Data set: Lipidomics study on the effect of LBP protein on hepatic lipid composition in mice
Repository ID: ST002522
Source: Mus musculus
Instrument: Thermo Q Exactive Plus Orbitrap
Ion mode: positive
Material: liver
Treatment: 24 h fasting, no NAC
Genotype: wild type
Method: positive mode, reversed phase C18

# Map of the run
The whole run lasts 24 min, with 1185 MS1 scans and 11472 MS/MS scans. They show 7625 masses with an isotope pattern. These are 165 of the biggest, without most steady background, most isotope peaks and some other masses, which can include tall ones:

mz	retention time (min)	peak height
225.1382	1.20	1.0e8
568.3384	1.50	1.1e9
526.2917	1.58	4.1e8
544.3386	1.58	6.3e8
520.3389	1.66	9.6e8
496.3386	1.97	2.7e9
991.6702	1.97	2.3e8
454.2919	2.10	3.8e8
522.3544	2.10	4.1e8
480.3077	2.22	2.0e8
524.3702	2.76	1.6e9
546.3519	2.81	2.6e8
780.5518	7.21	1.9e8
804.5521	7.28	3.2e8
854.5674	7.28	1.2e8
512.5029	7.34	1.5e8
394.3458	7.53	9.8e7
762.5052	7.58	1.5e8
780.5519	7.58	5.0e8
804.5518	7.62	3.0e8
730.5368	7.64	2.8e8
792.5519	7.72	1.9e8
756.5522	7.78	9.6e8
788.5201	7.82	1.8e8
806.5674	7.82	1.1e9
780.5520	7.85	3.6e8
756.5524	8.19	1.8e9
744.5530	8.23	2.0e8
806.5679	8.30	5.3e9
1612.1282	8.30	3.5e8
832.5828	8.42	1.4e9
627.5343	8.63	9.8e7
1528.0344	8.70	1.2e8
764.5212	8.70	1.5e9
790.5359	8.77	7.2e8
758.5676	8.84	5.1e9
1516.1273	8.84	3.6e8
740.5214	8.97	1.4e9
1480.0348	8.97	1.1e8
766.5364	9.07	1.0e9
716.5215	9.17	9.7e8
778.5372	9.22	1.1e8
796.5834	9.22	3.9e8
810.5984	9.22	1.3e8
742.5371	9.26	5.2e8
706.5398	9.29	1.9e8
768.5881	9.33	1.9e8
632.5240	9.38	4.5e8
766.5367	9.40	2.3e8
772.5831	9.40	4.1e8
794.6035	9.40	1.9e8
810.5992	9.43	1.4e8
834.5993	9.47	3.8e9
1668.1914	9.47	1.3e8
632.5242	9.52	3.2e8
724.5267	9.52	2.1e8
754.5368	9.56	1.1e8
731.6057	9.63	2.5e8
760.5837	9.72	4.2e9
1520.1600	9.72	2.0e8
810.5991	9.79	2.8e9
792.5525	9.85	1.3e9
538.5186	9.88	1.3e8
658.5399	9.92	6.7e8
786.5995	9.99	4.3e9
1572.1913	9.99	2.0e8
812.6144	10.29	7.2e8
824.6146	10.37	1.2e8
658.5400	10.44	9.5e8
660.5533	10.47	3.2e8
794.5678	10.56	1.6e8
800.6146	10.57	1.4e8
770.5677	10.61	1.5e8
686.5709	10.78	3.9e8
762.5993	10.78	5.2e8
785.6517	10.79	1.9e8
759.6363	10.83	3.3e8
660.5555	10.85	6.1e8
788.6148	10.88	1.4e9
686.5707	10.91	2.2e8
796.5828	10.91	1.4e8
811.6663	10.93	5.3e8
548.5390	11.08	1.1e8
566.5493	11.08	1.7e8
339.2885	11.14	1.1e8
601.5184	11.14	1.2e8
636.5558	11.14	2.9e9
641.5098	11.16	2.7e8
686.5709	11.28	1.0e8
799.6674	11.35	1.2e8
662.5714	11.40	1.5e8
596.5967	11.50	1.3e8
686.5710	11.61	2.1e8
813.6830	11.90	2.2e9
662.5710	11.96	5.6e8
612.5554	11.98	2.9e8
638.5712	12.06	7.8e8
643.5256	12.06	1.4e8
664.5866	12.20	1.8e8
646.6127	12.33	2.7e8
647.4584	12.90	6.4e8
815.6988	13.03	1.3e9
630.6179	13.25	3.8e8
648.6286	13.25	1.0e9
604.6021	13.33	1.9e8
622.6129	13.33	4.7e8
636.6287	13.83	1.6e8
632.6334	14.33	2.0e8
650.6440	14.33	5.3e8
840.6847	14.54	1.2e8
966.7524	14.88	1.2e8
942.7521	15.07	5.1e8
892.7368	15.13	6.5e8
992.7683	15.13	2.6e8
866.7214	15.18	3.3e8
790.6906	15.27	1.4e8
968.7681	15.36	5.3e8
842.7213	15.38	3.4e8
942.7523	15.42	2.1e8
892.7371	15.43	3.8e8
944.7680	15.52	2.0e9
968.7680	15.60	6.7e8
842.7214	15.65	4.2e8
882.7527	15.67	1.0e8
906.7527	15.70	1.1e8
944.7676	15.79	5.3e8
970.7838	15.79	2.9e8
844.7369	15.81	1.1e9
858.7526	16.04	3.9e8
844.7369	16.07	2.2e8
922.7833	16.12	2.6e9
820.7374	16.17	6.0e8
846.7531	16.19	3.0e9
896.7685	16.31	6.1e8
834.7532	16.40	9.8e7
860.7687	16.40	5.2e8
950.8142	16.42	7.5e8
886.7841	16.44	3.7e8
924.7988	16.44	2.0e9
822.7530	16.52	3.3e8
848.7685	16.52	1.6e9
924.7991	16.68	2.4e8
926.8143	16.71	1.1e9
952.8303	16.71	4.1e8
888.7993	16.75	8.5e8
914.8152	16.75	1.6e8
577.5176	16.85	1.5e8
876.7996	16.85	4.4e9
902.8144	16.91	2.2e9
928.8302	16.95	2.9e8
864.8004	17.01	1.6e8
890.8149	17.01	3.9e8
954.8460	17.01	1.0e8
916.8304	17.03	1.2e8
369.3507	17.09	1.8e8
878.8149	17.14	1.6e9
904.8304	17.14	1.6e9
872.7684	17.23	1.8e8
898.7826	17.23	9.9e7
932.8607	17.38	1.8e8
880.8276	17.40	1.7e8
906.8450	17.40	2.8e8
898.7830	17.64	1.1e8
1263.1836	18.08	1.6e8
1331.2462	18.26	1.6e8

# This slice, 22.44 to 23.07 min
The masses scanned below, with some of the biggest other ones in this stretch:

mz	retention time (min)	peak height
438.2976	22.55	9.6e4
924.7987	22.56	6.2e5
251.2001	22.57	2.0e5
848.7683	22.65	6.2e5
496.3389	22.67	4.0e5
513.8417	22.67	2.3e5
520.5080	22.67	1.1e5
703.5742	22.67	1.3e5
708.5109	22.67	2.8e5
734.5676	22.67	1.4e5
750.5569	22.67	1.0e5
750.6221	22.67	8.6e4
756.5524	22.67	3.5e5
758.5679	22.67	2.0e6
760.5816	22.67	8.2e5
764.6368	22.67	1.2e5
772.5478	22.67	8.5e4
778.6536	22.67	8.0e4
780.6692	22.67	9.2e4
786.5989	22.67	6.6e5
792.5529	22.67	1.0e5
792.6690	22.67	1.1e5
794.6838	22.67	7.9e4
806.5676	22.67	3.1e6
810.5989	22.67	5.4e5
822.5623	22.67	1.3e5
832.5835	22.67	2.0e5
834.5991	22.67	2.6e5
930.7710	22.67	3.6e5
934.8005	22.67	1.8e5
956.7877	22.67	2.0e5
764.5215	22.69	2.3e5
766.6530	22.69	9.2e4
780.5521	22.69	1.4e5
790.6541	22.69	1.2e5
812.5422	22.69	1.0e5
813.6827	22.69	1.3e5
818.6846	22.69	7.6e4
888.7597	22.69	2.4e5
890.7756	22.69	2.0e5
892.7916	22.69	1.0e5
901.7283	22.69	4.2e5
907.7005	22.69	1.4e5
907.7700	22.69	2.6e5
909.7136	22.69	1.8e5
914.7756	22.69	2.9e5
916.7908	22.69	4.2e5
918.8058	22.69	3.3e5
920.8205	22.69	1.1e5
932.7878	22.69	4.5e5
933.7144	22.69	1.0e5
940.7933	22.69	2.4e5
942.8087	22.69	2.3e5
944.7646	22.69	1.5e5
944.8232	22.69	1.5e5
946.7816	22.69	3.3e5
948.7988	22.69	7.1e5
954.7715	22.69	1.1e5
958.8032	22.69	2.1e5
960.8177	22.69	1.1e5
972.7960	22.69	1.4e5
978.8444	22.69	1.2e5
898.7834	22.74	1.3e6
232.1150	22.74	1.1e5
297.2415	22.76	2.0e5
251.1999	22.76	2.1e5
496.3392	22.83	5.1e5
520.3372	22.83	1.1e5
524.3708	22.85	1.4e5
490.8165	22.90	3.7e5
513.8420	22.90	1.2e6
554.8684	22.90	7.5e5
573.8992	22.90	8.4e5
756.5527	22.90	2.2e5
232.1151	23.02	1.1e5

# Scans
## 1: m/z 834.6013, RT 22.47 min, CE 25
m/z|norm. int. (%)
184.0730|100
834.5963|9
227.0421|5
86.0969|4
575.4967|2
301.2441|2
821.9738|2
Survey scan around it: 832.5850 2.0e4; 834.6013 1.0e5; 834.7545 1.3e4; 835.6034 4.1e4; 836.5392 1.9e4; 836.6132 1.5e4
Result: PC 40:6, C48H84NO8P, [M+H]+; phosphatidylcholine by its class-specific fragments. Sum composition; the individual chains are not resolved.

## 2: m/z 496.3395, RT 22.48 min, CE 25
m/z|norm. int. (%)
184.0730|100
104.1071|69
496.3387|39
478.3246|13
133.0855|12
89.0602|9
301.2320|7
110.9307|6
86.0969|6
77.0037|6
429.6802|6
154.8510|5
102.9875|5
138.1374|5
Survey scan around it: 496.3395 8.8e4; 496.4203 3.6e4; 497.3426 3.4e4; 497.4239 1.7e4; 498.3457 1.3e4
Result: Fragments are those of a lysophosphatidylcholine. Mass fits LPC 16:0, C24H50NO7P, as [M+H]+. Branching and the place of the chain on the backbone are not determined.

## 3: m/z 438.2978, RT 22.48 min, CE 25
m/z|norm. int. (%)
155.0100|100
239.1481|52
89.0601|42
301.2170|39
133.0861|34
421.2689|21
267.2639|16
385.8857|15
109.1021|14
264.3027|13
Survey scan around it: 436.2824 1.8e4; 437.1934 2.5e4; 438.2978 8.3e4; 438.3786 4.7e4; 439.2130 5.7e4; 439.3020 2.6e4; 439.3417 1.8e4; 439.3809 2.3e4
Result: Tentative composition C21H45NO6P+. The call may need more than this one scan.

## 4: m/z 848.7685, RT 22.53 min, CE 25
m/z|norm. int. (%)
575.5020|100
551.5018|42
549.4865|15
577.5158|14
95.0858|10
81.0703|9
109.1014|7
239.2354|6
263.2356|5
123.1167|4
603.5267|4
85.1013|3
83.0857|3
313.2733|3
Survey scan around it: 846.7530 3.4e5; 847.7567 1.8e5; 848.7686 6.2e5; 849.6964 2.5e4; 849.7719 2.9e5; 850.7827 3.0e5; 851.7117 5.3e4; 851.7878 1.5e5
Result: Level 3: TG 50:2 | C53H98O6 | [M+NH4]+.

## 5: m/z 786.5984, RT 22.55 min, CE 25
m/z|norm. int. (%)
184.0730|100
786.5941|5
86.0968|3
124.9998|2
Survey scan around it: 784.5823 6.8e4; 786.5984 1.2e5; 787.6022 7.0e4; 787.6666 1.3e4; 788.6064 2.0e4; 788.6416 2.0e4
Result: PC 36:2, C44H84NO8P, [M+H]+; phosphatidylcholine by its class-specific fragments.

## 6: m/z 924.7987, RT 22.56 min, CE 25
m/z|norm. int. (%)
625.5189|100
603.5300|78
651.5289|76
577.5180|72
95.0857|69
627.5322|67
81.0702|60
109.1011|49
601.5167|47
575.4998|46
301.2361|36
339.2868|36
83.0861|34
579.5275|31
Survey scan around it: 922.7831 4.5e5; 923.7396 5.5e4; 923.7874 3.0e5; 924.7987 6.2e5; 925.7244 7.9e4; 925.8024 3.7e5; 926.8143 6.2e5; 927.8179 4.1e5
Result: Level 3: TG 56:6 | C59H102O6 | [M+NH4]+. Only the total of carbons and double bonds is known.

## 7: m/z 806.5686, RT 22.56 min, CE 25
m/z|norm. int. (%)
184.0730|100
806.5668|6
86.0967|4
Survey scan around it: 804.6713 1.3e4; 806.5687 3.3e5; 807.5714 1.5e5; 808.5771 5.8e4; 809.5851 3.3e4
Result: [M+H]+ of PC 38:6, C46H80NO8P.

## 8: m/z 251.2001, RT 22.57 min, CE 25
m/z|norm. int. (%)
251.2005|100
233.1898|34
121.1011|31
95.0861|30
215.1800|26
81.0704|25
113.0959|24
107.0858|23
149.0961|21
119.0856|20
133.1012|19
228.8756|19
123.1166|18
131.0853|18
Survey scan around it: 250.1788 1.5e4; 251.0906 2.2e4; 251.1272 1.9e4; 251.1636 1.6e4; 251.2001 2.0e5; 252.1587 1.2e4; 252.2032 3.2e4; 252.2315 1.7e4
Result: The ion is C16H27O2+.

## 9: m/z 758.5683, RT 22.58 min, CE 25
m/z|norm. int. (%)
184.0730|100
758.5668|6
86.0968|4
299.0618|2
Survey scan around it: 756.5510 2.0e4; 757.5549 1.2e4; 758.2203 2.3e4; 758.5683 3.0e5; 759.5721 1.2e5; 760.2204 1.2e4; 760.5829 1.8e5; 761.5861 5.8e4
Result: Lipid: PC 34:2 (C42H80NO8P, [M+H]+). Sum composition; the individual chains are not resolved.

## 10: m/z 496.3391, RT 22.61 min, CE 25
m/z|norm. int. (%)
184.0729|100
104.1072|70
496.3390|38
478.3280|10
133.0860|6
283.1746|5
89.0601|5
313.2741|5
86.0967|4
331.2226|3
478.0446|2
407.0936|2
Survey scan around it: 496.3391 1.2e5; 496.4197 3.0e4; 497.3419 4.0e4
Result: lysophosphatidylcholine; LPC 16:0; C24H50NO7P; [M+H]+.

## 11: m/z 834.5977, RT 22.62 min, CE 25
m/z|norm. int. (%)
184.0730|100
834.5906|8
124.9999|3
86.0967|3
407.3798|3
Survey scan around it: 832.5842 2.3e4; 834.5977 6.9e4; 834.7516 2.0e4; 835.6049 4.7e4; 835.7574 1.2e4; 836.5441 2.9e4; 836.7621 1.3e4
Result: Ion C48H85NO8P+, likely [M+H]+ of C48H84NO8P; structure open. Class: Glycerophospholipids.

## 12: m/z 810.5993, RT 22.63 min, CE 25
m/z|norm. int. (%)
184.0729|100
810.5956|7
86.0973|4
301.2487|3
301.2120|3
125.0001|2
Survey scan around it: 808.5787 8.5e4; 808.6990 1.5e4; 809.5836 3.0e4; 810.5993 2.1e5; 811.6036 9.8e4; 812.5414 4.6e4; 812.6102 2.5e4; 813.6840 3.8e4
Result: Lipid: PC 38:4 (C46H84NO8P, [M+H]+).

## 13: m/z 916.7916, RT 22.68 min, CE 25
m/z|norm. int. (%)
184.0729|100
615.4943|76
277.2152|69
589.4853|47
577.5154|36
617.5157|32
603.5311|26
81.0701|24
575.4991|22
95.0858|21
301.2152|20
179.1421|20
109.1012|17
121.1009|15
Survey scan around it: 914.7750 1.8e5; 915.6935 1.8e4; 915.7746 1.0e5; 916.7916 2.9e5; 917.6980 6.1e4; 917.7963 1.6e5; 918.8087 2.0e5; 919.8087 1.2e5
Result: Small ions: 121.1009 C9H13+, 109.1012 C8H13+, 95.0858 C7H11+, 81.0701 C6H9+. No confident formula. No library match.

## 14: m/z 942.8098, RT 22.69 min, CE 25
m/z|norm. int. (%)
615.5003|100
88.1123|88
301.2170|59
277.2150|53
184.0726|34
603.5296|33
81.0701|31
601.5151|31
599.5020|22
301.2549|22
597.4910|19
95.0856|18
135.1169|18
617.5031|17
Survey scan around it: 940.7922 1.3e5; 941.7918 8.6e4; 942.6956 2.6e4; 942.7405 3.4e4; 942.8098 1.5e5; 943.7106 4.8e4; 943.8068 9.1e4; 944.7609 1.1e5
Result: Small ions: 135.1169 C10H15+, 95.0856 C7H11+, 88.1123 C5H14N+, 81.0701 C6H9+. No confident formula. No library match.

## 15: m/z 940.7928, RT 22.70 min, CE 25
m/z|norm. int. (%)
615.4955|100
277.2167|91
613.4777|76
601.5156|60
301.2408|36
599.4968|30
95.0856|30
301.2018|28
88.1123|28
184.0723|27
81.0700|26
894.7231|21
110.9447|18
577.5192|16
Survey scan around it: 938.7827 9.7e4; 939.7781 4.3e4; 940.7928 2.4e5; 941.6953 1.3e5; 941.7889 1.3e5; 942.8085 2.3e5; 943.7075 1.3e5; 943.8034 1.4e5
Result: Tentative composition C59H106NO7+. The call may need more than this one scan.

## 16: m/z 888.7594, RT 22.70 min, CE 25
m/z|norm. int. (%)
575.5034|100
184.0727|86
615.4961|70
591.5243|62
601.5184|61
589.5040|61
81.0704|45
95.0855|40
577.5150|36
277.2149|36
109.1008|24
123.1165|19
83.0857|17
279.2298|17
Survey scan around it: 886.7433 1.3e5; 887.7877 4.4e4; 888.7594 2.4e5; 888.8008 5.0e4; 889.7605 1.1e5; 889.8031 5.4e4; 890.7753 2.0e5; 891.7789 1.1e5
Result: Small ions: 123.1165 C9H15+, 109.1008 C8H13+, 95.0855 C7H11+, 83.0857 C6H11+, 81.0704 C6H9+. No confident formula. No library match.

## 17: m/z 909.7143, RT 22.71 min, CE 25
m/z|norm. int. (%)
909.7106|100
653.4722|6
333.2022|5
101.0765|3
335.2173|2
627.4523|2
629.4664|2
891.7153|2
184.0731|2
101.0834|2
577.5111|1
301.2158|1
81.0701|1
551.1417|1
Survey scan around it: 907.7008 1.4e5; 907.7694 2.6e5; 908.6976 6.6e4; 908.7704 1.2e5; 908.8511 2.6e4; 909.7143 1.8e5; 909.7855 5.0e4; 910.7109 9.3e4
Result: Small ions: 81.0701 C6H9+. No confident formula. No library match.

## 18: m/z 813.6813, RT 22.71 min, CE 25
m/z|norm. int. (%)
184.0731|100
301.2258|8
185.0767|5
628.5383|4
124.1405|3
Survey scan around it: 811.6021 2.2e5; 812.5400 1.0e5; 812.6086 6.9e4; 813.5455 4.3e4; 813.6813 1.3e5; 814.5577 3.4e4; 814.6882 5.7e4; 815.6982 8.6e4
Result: sphingomyelin; SM 42:2;O2; C47H93N2O6P; [M+H]+. Sum composition; the individual chains are not resolved.

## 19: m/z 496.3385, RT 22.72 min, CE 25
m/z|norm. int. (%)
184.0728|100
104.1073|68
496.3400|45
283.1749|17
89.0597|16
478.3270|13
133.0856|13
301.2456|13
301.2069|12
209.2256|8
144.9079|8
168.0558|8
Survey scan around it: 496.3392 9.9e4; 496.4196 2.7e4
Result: Level 3: LPC 16:0 | C24H50NO7P | [M+H]+.

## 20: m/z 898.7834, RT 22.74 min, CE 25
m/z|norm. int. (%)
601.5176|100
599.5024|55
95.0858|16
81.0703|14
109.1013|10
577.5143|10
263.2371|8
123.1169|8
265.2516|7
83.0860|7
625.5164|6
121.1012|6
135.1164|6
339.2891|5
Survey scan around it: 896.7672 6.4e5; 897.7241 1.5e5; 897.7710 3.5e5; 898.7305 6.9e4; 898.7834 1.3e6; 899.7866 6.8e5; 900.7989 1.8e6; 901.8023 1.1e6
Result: triacylglycerol; TG 54:5; C57H100O6; [M+NH4]+. Sum composition; the individual chains are not resolved.

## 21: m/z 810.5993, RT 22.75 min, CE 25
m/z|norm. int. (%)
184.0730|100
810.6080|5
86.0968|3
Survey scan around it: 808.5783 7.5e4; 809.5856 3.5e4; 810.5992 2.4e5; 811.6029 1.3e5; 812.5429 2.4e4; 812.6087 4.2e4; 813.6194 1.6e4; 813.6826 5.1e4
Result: phosphatidylcholine; PC 38:4; C46H84NO8P; [M+H]+. Sum composition; the individual chains are not resolved.

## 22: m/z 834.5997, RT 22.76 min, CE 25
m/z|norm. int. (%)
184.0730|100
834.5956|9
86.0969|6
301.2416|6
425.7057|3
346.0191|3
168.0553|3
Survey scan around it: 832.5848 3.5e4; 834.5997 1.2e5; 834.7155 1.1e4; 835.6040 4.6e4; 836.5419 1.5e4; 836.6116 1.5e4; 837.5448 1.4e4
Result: phosphatidylcholine; PC 40:6; C48H84NO8P; [M+H]+. Only the total of carbons and double bonds is known.

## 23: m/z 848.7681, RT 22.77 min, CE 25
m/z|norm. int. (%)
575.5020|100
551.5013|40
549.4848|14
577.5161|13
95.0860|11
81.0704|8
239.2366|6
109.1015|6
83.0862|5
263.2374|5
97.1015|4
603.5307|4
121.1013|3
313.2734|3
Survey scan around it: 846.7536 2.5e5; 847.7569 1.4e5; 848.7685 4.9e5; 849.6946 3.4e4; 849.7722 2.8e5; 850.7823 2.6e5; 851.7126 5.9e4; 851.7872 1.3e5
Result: triacylglycerol; TG 50:2; C53H98O6; [M+NH4]+. Sum composition; the individual chains are not resolved.

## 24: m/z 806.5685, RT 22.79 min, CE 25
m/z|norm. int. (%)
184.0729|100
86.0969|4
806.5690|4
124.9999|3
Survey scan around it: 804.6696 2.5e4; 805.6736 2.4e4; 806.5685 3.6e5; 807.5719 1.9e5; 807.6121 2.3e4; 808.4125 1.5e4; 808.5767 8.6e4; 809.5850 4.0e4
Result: [M+H]+ of PC 38:6, C46H80NO8P.

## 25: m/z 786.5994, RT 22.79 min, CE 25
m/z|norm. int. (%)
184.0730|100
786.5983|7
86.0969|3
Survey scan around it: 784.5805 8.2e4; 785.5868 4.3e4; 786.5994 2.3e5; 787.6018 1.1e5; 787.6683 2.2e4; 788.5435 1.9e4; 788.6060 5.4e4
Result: The ion is C44H85NO8P+. Class: Glycerophospholipids.

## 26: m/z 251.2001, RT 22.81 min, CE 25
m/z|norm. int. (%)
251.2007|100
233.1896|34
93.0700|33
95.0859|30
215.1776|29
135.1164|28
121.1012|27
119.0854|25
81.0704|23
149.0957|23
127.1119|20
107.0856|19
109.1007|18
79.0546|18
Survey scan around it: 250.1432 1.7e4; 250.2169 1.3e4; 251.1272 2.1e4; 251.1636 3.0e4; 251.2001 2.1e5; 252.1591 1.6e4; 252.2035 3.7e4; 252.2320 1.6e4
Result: The ion is C16H27O2+.

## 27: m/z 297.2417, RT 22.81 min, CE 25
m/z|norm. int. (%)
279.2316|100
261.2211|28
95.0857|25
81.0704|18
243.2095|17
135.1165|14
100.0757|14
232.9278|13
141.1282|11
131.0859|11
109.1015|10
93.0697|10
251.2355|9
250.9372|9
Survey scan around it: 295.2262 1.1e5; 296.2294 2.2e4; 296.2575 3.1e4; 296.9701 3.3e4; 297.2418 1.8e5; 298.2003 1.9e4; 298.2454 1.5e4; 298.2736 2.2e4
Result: The ion is C18H33O3+.

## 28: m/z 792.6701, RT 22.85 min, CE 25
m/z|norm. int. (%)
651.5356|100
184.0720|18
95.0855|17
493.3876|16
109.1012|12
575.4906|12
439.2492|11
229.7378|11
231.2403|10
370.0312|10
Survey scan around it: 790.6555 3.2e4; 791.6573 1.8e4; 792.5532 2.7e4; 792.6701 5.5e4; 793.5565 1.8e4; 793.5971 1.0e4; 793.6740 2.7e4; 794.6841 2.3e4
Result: Tentative composition C48H90NO7+. The call may need more than this one scan. Much of the strong signal is not assigned to this ion.

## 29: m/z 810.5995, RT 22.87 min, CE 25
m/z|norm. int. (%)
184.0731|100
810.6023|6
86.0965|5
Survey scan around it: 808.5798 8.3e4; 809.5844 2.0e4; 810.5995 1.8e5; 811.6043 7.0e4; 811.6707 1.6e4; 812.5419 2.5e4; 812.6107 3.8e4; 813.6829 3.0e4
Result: phosphatidylcholine; PC 38:4; C46H84NO8P; [M+H]+.

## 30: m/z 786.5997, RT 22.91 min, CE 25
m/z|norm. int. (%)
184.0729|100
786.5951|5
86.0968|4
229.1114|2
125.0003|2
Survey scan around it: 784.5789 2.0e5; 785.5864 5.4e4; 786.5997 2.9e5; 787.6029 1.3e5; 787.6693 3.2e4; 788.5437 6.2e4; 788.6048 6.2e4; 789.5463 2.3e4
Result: Fragments are those of a phosphatidylcholine. Mass fits PC 36:2, C44H84NO8P, as [M+H]+. Only the total of carbons and double bonds is known.

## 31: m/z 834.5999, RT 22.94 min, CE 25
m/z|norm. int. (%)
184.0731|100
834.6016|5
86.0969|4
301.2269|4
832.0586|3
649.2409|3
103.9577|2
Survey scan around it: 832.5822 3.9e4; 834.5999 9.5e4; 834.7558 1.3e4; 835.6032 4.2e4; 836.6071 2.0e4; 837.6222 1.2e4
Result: PC 40:6, C48H84NO8P, [M+H]+; phosphatidylcholine by its class-specific fragments. Sum composition; the individual chains are not resolved.

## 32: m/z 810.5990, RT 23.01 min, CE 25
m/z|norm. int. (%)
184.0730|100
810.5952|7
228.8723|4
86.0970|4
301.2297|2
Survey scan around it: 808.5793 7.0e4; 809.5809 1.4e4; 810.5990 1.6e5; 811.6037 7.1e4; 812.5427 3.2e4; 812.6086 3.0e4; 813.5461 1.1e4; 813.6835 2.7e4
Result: Ion C46H85NO8P+, likely [M+H]+ of C46H84NO8P; structure open. Class: Glycerophospholipids.

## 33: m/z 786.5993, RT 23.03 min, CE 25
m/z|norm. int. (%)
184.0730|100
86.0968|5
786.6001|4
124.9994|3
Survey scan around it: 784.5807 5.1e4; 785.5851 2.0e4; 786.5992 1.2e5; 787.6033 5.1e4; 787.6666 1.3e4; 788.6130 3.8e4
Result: The ion is C44H85NO8P+.

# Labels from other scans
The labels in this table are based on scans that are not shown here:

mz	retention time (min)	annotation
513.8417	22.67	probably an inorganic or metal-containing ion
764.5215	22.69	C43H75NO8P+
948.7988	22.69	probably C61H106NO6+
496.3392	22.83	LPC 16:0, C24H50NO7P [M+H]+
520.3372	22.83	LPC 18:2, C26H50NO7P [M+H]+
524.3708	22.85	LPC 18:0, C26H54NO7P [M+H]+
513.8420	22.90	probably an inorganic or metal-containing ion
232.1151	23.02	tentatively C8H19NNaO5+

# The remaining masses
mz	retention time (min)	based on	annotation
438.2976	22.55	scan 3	tentatively C21H45NO6P+
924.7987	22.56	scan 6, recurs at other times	TG 56:6, C59H102O6 [M+NH4]+ (perhaps background, or a peak's tail)
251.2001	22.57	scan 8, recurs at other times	C16H27O2+ (perhaps background, or a peak's tail)
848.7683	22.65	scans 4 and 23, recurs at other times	TG 50:2, C53H98O6 [M+NH4]+ (perhaps background, or a peak's tail)
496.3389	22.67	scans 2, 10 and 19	LPC 16:0, C24H50NO7P [M+H]+
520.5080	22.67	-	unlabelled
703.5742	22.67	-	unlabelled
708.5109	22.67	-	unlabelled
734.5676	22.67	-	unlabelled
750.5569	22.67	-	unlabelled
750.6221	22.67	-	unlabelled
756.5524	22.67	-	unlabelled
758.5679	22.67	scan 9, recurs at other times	PC 34:2, C42H80NO8P [M+H]+ (perhaps background, or a peak's tail)
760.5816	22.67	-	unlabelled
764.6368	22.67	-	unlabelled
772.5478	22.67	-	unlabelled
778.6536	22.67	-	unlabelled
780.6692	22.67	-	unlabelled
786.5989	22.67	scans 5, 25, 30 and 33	PC 36:2, C44H84NO8P [M+H]+
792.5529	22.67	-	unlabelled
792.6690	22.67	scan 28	tentatively C48H90NO7+ (the spectrum may be mixed)
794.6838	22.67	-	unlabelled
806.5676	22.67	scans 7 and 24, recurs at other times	PC 38:6, C46H80NO8P [M+H]+ (perhaps background, or a peak's tail)
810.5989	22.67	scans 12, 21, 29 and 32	PC 38:4, C46H84NO8P [M+H]+
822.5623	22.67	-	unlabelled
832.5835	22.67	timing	probably [M+Na]+ of the molecule that gives 810.5989 (PC 38:4)
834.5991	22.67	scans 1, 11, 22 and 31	PC 40:6, C48H84NO8P [M+H]+
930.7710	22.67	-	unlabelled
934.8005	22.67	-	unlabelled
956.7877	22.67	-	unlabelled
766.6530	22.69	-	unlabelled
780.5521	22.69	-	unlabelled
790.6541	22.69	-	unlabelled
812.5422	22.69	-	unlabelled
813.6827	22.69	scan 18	SM 42:2;O2, C47H93N2O6P [M+H]+
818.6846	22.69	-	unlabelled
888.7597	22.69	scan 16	unlabelled
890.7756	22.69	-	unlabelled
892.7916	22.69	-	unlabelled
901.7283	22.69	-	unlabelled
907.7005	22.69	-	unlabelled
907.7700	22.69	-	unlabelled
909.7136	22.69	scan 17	unlabelled
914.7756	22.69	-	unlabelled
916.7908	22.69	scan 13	unlabelled
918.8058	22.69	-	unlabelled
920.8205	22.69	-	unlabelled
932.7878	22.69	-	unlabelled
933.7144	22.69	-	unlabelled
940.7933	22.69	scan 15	tentatively C59H106NO7+
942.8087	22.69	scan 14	unlabelled
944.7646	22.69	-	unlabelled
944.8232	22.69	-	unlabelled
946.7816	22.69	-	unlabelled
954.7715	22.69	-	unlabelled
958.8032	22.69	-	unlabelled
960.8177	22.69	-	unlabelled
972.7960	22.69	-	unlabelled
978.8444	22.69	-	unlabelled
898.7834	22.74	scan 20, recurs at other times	TG 54:5, C57H100O6 [M+NH4]+ (perhaps background, or a peak's tail)
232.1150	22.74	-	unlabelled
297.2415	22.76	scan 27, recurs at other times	C18H33O3+ (perhaps background, or a peak's tail)
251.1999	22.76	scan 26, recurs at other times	C16H27O2+ (perhaps background, or a peak's tail)
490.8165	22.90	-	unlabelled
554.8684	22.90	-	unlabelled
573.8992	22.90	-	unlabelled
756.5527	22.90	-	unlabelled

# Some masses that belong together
- At 22.67 min, 2 masses probably come from one molecule, PC 38:4 (C46H84NO8P): 810.5989 [M+H]+ and 832.5835 [M+Na]+.